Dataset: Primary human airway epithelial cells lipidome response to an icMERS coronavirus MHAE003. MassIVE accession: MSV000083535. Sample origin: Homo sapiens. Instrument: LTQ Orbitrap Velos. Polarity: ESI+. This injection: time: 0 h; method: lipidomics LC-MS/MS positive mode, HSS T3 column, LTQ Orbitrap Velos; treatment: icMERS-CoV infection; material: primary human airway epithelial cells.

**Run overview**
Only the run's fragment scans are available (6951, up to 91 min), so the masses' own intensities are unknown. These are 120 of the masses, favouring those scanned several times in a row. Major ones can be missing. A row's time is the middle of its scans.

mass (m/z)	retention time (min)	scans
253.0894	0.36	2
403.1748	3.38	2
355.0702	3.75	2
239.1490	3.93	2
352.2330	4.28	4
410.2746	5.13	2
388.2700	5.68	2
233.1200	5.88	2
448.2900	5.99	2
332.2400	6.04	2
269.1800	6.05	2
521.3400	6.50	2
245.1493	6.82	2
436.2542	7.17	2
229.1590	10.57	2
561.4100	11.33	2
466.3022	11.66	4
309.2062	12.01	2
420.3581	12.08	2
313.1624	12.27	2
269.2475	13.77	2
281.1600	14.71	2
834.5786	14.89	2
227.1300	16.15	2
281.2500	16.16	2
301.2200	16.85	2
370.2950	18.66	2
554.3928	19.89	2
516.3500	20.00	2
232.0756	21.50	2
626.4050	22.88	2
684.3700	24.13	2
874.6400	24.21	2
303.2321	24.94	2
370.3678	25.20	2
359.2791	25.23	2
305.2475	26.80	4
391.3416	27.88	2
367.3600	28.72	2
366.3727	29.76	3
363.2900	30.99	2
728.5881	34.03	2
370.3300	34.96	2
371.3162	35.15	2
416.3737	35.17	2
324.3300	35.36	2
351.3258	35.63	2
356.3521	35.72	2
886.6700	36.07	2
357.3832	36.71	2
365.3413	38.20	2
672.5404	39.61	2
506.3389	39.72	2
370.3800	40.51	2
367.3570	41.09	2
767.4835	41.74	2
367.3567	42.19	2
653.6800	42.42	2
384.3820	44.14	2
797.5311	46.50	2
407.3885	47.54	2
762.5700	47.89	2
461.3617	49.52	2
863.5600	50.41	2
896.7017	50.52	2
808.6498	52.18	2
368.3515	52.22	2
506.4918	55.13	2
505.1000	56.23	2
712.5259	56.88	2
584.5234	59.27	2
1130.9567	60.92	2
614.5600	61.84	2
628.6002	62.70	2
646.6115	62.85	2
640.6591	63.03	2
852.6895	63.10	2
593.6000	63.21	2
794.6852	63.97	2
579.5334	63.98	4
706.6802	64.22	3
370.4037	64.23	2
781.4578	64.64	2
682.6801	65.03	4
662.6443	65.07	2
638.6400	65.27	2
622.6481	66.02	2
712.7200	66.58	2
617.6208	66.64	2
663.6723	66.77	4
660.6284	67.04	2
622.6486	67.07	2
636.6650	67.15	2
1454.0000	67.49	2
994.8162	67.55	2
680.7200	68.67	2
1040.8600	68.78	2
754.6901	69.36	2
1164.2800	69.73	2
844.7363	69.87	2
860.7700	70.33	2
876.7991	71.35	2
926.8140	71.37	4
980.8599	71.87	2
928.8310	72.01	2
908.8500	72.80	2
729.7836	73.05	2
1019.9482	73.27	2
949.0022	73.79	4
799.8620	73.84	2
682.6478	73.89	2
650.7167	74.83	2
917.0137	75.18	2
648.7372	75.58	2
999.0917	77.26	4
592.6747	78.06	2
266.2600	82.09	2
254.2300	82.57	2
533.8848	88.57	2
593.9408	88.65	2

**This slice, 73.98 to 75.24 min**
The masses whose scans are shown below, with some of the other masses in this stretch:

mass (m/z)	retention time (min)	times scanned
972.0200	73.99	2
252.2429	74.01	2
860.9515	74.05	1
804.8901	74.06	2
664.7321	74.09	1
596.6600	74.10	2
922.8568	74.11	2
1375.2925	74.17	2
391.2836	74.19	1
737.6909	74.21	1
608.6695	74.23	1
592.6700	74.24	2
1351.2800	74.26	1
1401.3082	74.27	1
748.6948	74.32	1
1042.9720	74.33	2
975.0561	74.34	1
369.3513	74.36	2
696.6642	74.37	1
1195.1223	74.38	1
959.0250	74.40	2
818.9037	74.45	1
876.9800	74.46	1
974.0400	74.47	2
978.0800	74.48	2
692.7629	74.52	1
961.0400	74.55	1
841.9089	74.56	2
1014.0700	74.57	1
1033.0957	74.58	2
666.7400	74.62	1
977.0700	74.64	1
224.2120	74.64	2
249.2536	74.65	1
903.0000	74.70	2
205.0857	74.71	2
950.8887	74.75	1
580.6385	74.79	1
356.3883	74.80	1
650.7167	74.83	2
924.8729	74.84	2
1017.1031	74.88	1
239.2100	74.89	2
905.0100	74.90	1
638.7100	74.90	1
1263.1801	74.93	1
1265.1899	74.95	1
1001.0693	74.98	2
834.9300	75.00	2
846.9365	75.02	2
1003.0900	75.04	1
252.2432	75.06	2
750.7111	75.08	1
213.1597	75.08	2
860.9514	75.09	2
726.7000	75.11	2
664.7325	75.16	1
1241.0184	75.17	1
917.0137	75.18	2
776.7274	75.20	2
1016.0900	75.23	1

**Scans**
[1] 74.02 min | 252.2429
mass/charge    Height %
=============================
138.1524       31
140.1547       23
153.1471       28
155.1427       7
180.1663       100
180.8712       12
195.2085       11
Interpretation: The ion is C15H30N3+. This scan alone may not settle the call. Some main peaks are unassigned, so the spectrum may be mixed.

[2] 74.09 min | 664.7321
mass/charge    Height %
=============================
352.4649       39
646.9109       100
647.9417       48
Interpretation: Likely inorganic or metal-containing ion.

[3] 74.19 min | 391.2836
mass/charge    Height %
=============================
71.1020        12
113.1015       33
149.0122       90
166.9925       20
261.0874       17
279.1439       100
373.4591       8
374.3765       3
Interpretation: Best ion formula, uncertain: C24H39O4+. This scan alone may not settle the call. Some main peaks are unassigned, so the spectrum may be mixed.

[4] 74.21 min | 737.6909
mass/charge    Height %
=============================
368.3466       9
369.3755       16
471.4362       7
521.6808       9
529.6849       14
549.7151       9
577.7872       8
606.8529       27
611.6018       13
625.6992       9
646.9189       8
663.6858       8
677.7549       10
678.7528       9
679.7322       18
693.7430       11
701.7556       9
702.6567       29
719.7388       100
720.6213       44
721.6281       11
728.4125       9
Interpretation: Best ion formula, uncertain: C49H89N2O2+. This ion alone may not settle the call.

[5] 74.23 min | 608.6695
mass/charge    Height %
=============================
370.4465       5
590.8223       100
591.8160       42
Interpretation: Best ion formula, uncertain: C41H86NO+.

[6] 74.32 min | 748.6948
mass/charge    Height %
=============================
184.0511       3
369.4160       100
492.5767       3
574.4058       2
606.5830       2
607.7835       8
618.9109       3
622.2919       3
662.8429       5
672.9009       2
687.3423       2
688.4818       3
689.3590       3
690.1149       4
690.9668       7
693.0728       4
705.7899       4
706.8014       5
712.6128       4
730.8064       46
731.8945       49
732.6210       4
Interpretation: Best ion formula, uncertain: C51H90NO2+. This scan alone may not settle the call.

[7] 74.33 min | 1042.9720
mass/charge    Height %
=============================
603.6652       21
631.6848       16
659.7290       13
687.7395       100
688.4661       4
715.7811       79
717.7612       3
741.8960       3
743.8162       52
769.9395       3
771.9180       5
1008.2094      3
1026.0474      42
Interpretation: Best ion formula, uncertain: C67H128NO6+.

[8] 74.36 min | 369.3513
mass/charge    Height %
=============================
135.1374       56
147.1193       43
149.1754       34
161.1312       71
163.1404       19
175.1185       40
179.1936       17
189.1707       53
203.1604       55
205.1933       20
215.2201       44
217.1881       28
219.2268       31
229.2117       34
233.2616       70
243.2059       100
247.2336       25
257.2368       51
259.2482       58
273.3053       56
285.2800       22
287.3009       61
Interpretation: The ion is C27H45+. This scan alone may not settle the call. Some main peaks are unassigned, so the spectrum may be mixed.

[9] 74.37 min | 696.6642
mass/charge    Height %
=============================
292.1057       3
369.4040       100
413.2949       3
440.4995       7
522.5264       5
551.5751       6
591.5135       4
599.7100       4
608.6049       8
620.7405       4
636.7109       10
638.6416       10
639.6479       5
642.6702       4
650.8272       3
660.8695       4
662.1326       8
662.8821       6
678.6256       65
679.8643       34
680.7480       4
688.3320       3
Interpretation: Best ion formula, uncertain: C47H86NO2+. This scan alone may not settle the call.

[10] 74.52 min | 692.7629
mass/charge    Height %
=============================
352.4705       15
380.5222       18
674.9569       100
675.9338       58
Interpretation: Likely inorganic or metal-containing ion.

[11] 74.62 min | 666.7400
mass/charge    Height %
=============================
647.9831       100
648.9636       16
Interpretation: Likely inorganic or metal-containing ion. This scan alone may not settle the call.

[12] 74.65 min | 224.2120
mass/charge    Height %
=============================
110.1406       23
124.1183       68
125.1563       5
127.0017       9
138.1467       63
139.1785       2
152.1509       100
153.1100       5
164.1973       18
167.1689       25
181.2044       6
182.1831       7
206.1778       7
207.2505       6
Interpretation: The ion is C13H26N3+. This scan alone may not settle the call. Some main peaks are unassigned, so the spectrum may be mixed.

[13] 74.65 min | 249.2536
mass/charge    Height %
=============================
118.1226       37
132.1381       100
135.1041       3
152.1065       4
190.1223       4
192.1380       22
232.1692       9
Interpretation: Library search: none. No formula scored well. Low-mass fragments fit 132.1381 C7H18NO+, 118.1226 C6H16NO+.

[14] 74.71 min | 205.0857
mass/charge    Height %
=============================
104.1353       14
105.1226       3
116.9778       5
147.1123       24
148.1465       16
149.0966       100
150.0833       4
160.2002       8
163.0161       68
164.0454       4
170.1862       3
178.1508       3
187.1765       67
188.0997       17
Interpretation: Best ion formula, uncertain: C12H13O3+. Some main peaks are unassigned, so the spectrum may be mixed.

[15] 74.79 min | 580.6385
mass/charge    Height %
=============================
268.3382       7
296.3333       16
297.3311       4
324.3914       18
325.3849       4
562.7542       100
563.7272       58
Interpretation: Likely inorganic or metal-containing ion.

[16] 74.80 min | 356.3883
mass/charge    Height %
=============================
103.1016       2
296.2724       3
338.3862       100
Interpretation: Best ion formula, uncertain: C23H50NO+. This scan alone may not settle the call. Some main peaks are unassigned, so the spectrum may be mixed.

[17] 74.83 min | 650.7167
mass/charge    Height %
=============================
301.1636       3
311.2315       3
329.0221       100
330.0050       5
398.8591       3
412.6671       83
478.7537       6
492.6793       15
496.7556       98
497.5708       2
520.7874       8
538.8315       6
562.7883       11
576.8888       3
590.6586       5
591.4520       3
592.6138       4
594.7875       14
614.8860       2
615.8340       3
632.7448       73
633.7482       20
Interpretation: The ion is C44H92NO+. This scan alone may not settle the call.

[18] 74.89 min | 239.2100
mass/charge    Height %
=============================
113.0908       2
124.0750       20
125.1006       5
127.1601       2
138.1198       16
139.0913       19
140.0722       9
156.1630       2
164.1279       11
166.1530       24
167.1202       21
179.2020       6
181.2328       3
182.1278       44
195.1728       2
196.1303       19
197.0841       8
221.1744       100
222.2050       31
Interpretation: The ion is C14H27N2O+. This scan alone may not settle the call. Some main peaks are unassigned, so the spectrum may be mixed.

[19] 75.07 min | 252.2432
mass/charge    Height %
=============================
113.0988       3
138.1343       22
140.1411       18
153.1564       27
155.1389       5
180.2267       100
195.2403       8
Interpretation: The ion is C15H30N3+. This scan alone may not settle the call. Some main peaks are unassigned, so the spectrum may be mixed.

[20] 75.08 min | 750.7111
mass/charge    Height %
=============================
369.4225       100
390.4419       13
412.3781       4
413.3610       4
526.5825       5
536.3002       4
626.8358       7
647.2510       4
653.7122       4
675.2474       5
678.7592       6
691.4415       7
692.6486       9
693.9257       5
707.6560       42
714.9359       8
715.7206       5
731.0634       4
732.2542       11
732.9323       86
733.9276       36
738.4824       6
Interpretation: Best ion formula, uncertain: C51H92NO2+. This scan alone may not settle the call.

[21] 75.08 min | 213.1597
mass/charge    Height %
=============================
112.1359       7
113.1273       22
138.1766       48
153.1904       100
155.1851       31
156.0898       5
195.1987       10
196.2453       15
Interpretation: Best ion formula, uncertain: C11H21N2O2+. Some main peaks are unassigned, so the spectrum may be mixed.

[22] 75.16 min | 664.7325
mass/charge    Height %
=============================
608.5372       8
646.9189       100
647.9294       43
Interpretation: Likely inorganic or metal-containing ion.

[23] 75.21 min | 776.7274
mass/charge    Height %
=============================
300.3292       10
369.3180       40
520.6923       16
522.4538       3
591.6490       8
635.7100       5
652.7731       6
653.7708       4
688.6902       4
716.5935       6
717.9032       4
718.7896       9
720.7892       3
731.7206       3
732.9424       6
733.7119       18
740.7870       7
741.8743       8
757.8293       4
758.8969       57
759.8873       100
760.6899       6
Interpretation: Best ion formula, uncertain: C53H94NO2+.

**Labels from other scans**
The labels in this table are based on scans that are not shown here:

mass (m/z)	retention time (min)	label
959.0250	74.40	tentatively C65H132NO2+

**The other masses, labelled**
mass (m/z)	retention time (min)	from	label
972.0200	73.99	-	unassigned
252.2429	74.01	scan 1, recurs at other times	probably C15H30N3+ (the spectrum may be mixed) (perhaps background, or a peak's tail)
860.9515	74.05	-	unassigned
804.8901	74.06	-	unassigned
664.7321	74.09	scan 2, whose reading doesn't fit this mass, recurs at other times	unassigned (perhaps background, or a peak's tail)
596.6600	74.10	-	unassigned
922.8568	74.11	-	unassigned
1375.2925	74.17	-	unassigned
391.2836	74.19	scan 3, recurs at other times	tentatively C24H39O4+ (the spectrum may be mixed) (perhaps background, or a peak's tail)
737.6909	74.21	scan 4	tentatively C49H89N2O2+
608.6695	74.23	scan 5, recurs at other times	tentatively C41H86NO+ (perhaps background, or a peak's tail)
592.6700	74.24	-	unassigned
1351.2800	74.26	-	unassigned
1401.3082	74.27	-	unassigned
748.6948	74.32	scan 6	tentatively C51H90NO2+
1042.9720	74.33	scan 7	tentatively C67H128NO6+
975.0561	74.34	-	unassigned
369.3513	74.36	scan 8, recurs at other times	probably C27H45+ (the spectrum may be mixed) (perhaps background, or a peak's tail)
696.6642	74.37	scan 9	tentatively C47H86NO2+
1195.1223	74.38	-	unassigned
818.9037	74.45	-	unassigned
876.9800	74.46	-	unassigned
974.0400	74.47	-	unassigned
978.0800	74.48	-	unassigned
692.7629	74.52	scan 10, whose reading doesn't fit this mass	unassigned
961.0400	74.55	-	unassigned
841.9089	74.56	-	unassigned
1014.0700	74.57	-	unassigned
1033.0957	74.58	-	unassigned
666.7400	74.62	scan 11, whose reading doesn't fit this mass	unassigned
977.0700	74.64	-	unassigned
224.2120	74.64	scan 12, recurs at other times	probably C13H26N3+ (the spectrum may be mixed) (perhaps background, or a peak's tail)
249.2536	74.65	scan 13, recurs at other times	unassigned (perhaps background, or a peak's tail)
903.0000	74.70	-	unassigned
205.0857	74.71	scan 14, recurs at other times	tentatively C12H13O3+ (the spectrum may be mixed) (perhaps background, or a peak's tail)
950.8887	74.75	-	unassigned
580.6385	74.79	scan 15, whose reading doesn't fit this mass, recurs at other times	unassigned (perhaps background, or a peak's tail)
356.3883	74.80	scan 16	tentatively C23H50NO+ (the spectrum may be mixed)
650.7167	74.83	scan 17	probably C44H92NO+
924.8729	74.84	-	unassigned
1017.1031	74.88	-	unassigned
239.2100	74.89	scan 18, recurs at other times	probably C14H27N2O+ (the spectrum may be mixed) (perhaps background, or a peak's tail)
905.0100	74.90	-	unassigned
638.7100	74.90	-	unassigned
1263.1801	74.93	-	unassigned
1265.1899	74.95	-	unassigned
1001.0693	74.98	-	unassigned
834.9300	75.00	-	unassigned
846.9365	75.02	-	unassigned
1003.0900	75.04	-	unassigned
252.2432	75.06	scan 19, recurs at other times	probably C15H30N3+ (the spectrum may be mixed) (perhaps background, or a peak's tail)
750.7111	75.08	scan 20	tentatively C51H92NO2+
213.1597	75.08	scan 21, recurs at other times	tentatively C11H21N2O2+ (the spectrum may be mixed) (perhaps background, or a peak's tail)
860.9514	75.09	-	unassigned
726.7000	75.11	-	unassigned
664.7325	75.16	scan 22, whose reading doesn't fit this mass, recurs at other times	unassigned (perhaps background, or a peak's tail)
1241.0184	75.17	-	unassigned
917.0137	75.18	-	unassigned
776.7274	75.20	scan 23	tentatively C53H94NO2+
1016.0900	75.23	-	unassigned